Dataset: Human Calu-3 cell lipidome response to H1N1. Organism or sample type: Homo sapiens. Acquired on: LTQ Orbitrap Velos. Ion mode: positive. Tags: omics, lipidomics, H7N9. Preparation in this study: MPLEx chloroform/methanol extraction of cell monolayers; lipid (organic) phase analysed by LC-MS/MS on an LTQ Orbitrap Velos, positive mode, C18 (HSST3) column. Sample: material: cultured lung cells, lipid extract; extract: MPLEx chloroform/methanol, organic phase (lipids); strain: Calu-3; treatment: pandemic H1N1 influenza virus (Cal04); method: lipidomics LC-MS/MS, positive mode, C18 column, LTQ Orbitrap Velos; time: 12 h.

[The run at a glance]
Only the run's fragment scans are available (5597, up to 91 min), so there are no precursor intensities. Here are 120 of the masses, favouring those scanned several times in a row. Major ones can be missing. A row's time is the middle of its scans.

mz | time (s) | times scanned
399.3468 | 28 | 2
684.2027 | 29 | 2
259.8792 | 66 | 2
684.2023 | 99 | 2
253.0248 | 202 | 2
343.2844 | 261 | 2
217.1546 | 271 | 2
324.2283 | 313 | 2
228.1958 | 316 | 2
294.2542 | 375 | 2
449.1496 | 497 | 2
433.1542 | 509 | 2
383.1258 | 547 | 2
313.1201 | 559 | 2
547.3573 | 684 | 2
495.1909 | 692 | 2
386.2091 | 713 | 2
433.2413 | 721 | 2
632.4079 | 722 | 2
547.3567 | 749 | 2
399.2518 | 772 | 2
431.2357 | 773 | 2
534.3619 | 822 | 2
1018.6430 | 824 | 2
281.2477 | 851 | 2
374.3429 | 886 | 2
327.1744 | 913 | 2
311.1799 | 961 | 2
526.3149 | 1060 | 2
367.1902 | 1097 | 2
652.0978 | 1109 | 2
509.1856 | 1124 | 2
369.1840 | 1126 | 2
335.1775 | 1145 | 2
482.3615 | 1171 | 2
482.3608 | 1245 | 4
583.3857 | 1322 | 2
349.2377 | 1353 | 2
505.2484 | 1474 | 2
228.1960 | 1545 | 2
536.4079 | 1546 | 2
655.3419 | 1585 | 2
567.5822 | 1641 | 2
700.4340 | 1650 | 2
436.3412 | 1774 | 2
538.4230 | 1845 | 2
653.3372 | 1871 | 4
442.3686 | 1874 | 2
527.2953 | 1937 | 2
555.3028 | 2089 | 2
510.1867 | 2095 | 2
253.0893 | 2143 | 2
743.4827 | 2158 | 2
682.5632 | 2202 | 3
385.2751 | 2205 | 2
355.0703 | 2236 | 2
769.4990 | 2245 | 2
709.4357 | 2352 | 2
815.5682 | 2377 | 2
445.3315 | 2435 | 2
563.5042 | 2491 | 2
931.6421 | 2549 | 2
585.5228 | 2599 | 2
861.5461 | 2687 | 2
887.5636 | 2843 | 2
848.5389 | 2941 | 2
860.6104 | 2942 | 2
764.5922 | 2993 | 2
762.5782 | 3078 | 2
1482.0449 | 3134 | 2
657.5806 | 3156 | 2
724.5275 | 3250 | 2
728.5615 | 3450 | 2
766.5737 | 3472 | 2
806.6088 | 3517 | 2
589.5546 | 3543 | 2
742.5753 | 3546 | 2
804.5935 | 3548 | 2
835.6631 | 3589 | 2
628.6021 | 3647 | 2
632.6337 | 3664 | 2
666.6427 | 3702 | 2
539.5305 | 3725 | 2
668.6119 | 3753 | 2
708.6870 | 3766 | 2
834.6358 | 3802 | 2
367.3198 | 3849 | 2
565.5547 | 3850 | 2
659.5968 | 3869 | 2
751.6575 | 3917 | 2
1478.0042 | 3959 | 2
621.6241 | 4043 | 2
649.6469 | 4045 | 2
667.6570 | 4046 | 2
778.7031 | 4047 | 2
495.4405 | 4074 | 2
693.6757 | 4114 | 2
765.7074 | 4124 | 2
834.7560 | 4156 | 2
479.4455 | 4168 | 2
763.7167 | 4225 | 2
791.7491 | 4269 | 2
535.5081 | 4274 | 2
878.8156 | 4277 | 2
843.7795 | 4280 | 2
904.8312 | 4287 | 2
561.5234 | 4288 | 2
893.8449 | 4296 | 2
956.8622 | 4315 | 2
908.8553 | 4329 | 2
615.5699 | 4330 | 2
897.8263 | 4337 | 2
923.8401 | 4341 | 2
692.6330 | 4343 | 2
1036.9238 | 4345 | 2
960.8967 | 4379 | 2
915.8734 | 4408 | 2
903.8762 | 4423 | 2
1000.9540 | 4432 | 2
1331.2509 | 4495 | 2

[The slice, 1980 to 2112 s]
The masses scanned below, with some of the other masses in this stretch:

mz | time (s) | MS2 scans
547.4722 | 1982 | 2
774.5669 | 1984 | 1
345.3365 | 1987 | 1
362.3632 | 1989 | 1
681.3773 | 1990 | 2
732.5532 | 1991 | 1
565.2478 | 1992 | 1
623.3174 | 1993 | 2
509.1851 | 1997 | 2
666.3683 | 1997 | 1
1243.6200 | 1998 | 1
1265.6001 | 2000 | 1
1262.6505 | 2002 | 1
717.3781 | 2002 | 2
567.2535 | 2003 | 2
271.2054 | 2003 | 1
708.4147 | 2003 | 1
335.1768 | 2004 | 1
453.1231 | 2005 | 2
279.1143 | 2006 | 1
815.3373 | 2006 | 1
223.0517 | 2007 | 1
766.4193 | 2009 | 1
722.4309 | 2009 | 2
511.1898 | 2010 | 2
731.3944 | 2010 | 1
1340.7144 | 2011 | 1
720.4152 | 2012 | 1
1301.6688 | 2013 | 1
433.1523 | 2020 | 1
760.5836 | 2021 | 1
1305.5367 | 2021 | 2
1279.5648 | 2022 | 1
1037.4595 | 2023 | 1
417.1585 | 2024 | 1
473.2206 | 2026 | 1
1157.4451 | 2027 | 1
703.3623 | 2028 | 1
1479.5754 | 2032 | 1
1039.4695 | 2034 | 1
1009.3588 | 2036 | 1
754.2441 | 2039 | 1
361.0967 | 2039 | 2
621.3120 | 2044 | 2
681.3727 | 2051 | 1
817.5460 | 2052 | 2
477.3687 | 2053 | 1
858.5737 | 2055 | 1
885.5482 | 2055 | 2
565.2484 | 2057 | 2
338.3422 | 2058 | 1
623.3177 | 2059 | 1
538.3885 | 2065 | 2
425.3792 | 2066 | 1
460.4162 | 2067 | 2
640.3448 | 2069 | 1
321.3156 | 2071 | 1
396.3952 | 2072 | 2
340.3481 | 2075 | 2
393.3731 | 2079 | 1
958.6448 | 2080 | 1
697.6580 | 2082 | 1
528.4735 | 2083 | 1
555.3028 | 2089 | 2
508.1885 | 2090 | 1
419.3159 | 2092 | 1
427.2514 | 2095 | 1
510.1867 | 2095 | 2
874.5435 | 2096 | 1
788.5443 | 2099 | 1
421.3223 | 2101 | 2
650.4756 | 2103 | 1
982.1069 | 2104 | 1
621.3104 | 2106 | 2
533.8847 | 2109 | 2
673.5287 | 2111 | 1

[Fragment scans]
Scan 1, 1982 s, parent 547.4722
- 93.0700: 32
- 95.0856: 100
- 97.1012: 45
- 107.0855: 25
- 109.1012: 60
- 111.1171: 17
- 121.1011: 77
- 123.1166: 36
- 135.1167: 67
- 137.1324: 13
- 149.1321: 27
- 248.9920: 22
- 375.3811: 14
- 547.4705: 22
C35H63O4+; most likely C35H64O5 as [M+H-H2O]+. No structure assigned. Likely class: Glycerolipids.
Peaks:
m/z 547.4705 precursor
m/z 149.1321 C11H17+
m/z 137.1324 C10H17+
m/z 135.1167 C10H15+
m/z 123.1166 C9H15+
m/z 121.1011 C9H13+
m/z 111.1171 C8H15+
m/z 109.1012 C8H13+
m/z 107.0855 C8H11+
m/z 97.1012 C7H13+
m/z 95.0856 C7H11+
m/z 93.0700 C7H9+

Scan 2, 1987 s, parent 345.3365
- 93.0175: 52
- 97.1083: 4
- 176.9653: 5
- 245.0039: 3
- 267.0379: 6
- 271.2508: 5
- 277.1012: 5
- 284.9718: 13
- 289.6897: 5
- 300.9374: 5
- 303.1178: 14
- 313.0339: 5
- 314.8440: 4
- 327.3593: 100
Tentative composition C21H45O3+. Some main peaks are unassigned, so the spectrum may be mixed.

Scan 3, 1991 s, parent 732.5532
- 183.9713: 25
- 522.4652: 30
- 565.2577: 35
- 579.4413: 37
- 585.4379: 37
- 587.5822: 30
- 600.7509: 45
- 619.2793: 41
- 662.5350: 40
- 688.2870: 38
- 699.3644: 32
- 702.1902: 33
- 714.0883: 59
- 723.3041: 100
Tentative composition C40H79NO8P+.

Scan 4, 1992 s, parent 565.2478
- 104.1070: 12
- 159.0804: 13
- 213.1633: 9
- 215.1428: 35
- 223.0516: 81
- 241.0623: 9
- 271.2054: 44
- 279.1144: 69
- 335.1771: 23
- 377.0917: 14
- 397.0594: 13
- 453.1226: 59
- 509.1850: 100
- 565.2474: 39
Tentative composition C29H43O7P2+.
Peaks:
m/z 565.2474 precursor
m/z 509.1850 C25H35O7P2+
m/z 453.1226 C21H27O7P2+
m/z 397.0594 C17H19O7P2+
m/z 377.0917 C15H23O7P2+
m/z 335.1771 C19H28O3P+
m/z 279.1144 C15H20O3P+
m/z 271.2054 C19H27O+
m/z 241.0623 C11H14O4P+
m/z 223.0516 C11H12O3P+
m/z 215.1428 C15H19O+
m/z 213.1633 C16H21+
m/z 159.0804 C11H11O+

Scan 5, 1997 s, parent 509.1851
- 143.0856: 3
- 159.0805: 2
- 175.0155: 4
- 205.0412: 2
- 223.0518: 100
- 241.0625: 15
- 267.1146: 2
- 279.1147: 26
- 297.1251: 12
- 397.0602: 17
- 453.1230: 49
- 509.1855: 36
Likely metal adduct ion.

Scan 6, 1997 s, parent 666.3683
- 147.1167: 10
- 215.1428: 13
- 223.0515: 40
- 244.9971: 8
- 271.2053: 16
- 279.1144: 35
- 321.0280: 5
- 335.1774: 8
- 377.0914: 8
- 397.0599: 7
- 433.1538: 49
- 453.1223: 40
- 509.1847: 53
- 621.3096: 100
Neutral losses: C2H7N to 621.3096. Low-mass fragments fit 147.1167 C11H15+.

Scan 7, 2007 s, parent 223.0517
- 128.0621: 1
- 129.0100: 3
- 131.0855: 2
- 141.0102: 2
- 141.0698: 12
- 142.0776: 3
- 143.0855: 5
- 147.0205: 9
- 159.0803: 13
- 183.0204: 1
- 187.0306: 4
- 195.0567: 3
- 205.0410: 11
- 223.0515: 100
Tentative composition C12H12ClO2+. The call may need more than this one scan.
Peaks:
m/z 223.0515 precursor
m/z 205.0410 C12H10ClO+
m/z 195.0567 C11H12ClO+
m/z 187.0306 C12H8Cl+
m/z 183.0204 C9H8ClO2+
m/z 159.0803 C11H11O+
m/z 147.0205 C6H8ClO2+
m/z 143.0855 C11H11+
m/z 142.0776 C11H10+•
m/z 141.0698 C11H9+
m/z 141.0102 C7H6ClO+
m/z 131.0855 C10H11+
m/z 129.0100 C6H6ClO+
m/z 128.0621 C10H8+•

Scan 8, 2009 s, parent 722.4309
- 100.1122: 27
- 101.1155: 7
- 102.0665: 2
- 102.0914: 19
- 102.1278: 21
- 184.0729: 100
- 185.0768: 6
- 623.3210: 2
Low-mass fragments fit 102.1278 C6H16N+, 100.1122 C6H14N+.

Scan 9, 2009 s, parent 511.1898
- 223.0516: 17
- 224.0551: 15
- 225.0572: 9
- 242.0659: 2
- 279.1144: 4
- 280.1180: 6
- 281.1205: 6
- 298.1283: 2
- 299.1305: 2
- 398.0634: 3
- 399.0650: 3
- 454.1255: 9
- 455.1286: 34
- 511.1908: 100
Candidate ion formulas, none certain: C27H31N2O6S+ 0.09. Neutral losses: C4H8 to 455.1286.

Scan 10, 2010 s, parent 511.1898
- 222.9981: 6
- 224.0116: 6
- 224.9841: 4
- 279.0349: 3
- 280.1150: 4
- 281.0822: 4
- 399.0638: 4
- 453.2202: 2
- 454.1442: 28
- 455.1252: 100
Candidate ion formulas, none certain: C27H31N2O6S+ 0.11. Neutral losses: C4H8 to 455.1252.

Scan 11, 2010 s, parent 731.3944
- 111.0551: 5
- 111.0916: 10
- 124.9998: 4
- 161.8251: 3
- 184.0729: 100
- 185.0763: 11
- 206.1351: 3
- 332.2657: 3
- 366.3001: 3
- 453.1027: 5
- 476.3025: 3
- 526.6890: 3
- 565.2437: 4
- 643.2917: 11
Low-mass fragments fit 111.0916 C6H11N2+, 111.0551 C5H7N2O+.

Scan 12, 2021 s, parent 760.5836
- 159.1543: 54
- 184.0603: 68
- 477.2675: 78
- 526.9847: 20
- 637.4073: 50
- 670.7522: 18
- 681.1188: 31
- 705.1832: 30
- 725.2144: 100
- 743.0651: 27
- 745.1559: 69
Tentative composition C42H83NO8P+. Some main peaks are unassigned, so the spectrum may be mixed.

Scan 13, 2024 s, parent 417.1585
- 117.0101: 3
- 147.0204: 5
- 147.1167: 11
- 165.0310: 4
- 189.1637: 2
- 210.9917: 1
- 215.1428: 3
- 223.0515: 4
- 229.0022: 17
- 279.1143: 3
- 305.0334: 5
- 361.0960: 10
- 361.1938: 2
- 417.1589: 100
[M+H]+ of C19H30O6P2; a weak lead is CC(C)(C)c1ccc(OP2OCC3(COP(O)OC3)CO2)c(C(C)(C)C)c1 or something close to it.
Candidates for C19H30O6P2 [M+H]+, with the chance of each:
CC(C)(C)c1ccc(OP2OCC3(COP(O)OC3)CO2)c(C(C)(C)C)c1: 35%
not listed: 65%
Peaks:
m/z 417.1589 precursor
m/z 361.0960 C15H23O6P2+
m/z 305.0334 C11H15O6P2+
m/z 279.1143 C15H20O3P+
m/z 229.0022 C5H11O6P2+
m/z 223.0515 C11H12O3P+
m/z 215.1428 C15H19O+
m/z 210.9917 C5H9O5P2+
m/z 189.1637 C14H21+
m/z 147.1167 C11H15+
m/z 147.0204 C5H8O3P+

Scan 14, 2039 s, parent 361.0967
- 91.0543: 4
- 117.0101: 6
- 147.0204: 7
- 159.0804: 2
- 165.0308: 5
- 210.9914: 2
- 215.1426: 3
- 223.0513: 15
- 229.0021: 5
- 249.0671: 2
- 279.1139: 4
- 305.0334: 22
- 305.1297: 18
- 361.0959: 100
Probably not a sample metabolite as such: calcium adduct ion, CaC17H21O6+.

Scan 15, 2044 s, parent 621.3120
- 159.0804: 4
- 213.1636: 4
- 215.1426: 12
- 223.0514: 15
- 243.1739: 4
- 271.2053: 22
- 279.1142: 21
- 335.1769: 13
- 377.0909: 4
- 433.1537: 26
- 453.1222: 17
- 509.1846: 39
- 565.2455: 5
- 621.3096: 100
C33H51O7P2+; most likely C33H50O7P2 as [M+H]+. No structure assigned.
Peaks:
m/z 621.3096 precursor
m/z 565.2455 C29H43O7P2+
m/z 509.1846 C25H35O7P2+
m/z 453.1222 C21H27O7P2+
m/z 433.1537 C19H31O7P2+
m/z 377.0909 C15H23O7P2+
m/z 335.1769 C19H28O3P+
m/z 279.1142 C15H20O3P+
m/z 271.2053 C19H27O+
m/z 243.1739 C17H23O+
m/z 223.0514 C11H12O3P+
m/z 215.1426 C15H19O+
m/z 213.1636 C16H21+
m/z 159.0804 C11H11O+

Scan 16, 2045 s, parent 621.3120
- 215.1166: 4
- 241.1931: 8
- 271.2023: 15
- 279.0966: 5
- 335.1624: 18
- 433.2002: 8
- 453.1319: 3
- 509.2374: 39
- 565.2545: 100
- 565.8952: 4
The ion is C33H51O7P2+. A better scan would help confirm this. Some main peaks are unassigned, so the spectrum may be mixed.

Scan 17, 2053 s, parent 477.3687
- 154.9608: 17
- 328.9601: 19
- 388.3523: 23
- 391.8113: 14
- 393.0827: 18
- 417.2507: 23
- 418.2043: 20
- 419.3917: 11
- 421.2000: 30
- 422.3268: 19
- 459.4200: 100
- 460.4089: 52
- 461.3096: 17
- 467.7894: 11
Tentative composition C28H49N2O4+. A better scan would help confirm this. Some main peaks are unassigned, so the spectrum may be mixed.

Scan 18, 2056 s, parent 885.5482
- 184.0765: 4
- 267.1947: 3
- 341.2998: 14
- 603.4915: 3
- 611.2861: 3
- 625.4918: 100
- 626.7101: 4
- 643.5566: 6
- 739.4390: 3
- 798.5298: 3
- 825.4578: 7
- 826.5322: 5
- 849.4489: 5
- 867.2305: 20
Tentatively the lipid PI 38:5 (C47H81O13P, [M+H]+). A better scan would help confirm this.

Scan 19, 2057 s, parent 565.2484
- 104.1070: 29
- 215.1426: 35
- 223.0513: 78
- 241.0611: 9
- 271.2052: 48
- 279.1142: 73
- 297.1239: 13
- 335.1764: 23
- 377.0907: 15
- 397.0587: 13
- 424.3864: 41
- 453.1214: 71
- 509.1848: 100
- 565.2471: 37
Tentative composition C29H43O7P2+.
Peaks:
m/z 565.2471 precursor
m/z 509.1848 C25H35O7P2+
m/z 453.1214 C21H27O7P2+
m/z 397.0587 C17H19O7P2+
m/z 377.0907 C15H23O7P2+
m/z 297.1239 C15H22O4P+
m/z 279.1142 C15H20O3P+
m/z 271.2052 C19H27O+
m/z 241.0611 C11H14O4P+
m/z 223.0513 C11H12O3P+
m/z 215.1426 C15H19O+

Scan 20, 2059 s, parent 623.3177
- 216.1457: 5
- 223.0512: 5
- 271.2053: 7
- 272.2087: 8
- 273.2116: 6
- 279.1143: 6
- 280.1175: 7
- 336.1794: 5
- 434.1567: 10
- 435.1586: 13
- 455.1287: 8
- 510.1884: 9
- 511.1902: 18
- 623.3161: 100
Not annotated.

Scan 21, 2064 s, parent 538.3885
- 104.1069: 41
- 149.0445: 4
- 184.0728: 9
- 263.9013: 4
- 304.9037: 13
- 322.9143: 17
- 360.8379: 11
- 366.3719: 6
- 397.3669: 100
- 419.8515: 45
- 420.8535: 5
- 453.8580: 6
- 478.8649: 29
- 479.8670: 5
The ion is C27H57NO7P+. Likely class: Glycerophospholipids.
Peaks:
m/z 397.3669 C25H49O3+
m/z 366.3719 C24H48NO+
m/z 184.0728 C5H15NO4P+
m/z 104.1069 C5H14NO+

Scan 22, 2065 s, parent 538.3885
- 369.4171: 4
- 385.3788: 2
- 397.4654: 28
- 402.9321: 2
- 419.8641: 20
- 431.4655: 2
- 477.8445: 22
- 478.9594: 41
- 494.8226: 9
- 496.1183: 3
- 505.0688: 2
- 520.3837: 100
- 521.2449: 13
The ion is C27H57NO7P+. A better scan would help confirm this.

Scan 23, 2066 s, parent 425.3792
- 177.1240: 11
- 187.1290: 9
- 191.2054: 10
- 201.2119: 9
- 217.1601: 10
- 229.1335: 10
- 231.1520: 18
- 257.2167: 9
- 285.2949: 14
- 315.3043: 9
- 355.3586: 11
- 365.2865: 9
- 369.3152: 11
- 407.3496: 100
Tentative composition C30H49O+. A better scan would help confirm this. Some main peaks are unassigned, so the spectrum may be mixed.

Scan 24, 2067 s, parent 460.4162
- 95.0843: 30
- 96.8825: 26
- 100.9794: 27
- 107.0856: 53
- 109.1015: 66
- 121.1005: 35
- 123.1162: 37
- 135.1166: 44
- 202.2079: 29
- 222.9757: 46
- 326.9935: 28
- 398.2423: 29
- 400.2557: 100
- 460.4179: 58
Tentative composition C30H54NO2+. A better scan would help confirm this.

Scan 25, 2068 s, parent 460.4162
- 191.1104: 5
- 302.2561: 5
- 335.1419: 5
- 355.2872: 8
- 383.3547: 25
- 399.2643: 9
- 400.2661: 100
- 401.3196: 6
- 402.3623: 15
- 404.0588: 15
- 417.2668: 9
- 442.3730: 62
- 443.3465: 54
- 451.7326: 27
Tentative composition C30H54NO2+. A better scan would help confirm this. Some main peaks are unassigned, so the spectrum may be mixed.

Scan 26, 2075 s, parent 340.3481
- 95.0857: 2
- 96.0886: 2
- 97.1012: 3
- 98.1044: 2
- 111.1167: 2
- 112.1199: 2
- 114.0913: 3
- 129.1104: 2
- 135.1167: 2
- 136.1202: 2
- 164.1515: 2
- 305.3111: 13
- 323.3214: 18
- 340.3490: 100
Neutral losses: NH3 to 323.3214, H2O + NH3 to 305.3111. Low-mass fragments fit 135.1167 C10H15+, 111.1167 C8H15+, 97.1012 C7H13+, 95.0857 C7H11+.

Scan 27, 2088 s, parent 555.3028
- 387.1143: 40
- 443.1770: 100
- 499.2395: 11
C36H44O3P+; most likely C36H43O3P as [M+H]+. No structure assigned.
Peaks:
m/z 499.2395 C32H36O3P+
m/z 443.1770 C28H28O3P+
m/z 387.1143 C24H20O3P+

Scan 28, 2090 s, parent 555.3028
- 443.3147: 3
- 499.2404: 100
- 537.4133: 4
C36H44O3P+; most likely C36H43O3P as [M+H]+. No structure assigned. A better scan would help confirm this.
Peaks:
m/z 499.2404 C32H36O3P+

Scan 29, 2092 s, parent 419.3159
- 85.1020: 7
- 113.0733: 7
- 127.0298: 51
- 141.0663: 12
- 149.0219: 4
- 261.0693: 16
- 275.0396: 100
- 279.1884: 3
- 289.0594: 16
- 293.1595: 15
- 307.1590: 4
Tentative composition C26H43O4+. Some main peaks are unassigned, so the spectrum may be mixed.

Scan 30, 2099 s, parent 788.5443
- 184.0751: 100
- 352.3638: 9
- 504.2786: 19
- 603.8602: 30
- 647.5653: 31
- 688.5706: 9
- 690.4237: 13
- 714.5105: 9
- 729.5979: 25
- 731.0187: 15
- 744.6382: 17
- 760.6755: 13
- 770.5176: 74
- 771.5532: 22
Tentatively the lipid PS 36:2 (C42H78NO10P, [M+H]+).

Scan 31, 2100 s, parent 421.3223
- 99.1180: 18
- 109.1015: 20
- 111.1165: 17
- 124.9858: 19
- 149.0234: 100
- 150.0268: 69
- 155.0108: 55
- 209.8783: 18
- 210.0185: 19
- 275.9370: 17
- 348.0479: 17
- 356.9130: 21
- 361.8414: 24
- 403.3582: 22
Low-mass fragments fit 111.1165 C8H15+, 109.1015 C8H13+.

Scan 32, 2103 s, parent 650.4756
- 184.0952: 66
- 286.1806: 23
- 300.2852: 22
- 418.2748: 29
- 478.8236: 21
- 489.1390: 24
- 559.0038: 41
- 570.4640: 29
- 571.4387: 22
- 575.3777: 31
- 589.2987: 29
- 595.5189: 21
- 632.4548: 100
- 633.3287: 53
Tentative composition C34H69NO8P+.

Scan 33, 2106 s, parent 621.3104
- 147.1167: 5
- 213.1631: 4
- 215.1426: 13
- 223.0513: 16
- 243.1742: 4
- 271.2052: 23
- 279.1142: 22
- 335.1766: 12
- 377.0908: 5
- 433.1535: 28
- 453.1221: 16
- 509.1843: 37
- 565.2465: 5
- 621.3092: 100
C33H51O7P2+; most likely C33H50O7P2 as [M+H]+. No structure assigned. Likely class: Benzene and substituted derivatives.
Peaks:
m/z 621.3092 precursor
m/z 565.2465 C29H43O7P2+
m/z 509.1843 C25H35O7P2+
m/z 453.1221 C21H27O7P2+
m/z 433.1535 C19H31O7P2+
m/z 377.0908 C15H23O7P2+
m/z 279.1142 C15H20O3P+
m/z 271.2052 C19H27O+
m/z 243.1742 C17H23O+
m/z 223.0513 C11H12O3P+
m/z 215.1426 C15H19O+
m/z 213.1631 C16H21+
m/z 147.1167 C11H15+

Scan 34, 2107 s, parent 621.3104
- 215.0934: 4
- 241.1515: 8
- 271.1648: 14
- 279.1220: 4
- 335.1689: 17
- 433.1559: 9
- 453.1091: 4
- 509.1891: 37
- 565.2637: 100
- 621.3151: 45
The ion is C33H51O7P2+. A better scan would help confirm this.

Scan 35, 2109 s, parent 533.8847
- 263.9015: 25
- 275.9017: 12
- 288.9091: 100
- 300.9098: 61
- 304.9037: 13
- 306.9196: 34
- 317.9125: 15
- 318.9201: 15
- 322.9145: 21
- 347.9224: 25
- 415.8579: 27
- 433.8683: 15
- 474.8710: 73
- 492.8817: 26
Likely inorganic or metal-containing ion.

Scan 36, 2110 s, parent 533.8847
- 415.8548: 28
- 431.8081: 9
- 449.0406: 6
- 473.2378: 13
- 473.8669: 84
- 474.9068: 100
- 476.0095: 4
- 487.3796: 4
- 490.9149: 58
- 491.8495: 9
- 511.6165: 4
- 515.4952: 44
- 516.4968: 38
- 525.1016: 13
Likely inorganic or metal-containing ion. A better scan would help confirm this.

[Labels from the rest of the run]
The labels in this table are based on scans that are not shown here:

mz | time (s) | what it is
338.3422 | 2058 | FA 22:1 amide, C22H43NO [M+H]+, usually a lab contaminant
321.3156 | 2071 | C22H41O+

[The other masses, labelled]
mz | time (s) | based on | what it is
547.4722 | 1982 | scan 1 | probably C35H64O5 [M+H-H2O]+
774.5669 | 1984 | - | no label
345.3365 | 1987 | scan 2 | tentatively C21H45O3+ (the spectrum may be mixed)
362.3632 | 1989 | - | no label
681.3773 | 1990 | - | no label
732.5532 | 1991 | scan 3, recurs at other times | tentatively C40H79NO8P+ (perhaps background, or a peak's tail)
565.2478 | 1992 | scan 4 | tentatively C29H43O7P2+
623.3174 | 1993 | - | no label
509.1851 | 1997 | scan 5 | probably a metal adduct ion
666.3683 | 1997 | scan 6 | no label
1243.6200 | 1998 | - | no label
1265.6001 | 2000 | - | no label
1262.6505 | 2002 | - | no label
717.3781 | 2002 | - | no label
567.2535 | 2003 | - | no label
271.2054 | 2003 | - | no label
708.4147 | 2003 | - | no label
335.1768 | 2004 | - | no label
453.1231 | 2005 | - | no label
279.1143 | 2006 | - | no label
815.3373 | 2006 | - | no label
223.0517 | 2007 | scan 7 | tentatively C12H12ClO2+
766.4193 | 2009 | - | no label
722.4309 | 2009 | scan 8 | no label
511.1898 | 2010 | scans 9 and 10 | no label
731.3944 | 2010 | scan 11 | no label
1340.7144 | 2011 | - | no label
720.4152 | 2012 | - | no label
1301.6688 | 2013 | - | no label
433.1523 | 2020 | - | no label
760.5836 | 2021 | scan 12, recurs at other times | tentatively C42H83NO8P+ (the spectrum may be mixed) (perhaps background, or a peak's tail)
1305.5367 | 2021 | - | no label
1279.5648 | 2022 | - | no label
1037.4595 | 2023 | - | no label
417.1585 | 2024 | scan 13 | tentatively CC(C)(C)c1ccc(OP2OCC3(COP(O)OC3)CO2)c(C(C)(C)C)c1 or an isomer, C19H30O6P2 [M+H]+, usually a lab contaminant
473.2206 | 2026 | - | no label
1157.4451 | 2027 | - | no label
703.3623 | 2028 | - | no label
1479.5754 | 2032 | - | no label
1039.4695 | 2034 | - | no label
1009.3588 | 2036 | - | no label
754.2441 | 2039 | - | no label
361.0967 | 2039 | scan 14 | probably a calcium adduct ion
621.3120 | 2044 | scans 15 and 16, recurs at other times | probably C33H50O7P2 [M+H]+ (perhaps background, or a peak's tail)
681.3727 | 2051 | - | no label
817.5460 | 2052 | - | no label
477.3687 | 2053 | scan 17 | tentatively C28H49N2O4+ (the spectrum may be mixed)
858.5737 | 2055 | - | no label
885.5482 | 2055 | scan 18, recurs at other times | tentatively PI 38:5, C47H81O13P [M+H]+ (perhaps background, or a peak's tail)
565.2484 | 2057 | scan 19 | tentatively C29H43O7P2+
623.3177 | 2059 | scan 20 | no label
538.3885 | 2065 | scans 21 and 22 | C27H57NO7P+
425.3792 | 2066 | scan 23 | tentatively C30H49O+ (the spectrum may be mixed)
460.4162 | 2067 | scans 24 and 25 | tentatively C30H54NO2+
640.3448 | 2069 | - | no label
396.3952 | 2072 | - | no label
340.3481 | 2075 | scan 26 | no label
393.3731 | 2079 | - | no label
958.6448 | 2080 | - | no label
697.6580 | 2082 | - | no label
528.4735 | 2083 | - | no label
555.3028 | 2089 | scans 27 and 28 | probably C36H43O3P [M+H]+
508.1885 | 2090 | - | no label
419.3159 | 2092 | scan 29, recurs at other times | tentatively C26H43O4+ (the spectrum may be mixed) (perhaps background, or a peak's tail)
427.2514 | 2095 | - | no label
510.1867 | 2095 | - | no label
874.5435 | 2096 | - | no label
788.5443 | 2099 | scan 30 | tentatively PS 36:2, C42H78NO10P [M+H]+
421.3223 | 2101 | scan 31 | no label
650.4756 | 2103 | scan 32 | tentatively C34H69NO8P+
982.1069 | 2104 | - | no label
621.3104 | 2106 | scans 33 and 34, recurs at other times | probably C33H50O7P2 [M+H]+ (perhaps background, or a peak's tail)
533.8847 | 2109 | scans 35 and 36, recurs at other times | probably an inorganic or metal-containing ion (perhaps background, or a peak's tail)
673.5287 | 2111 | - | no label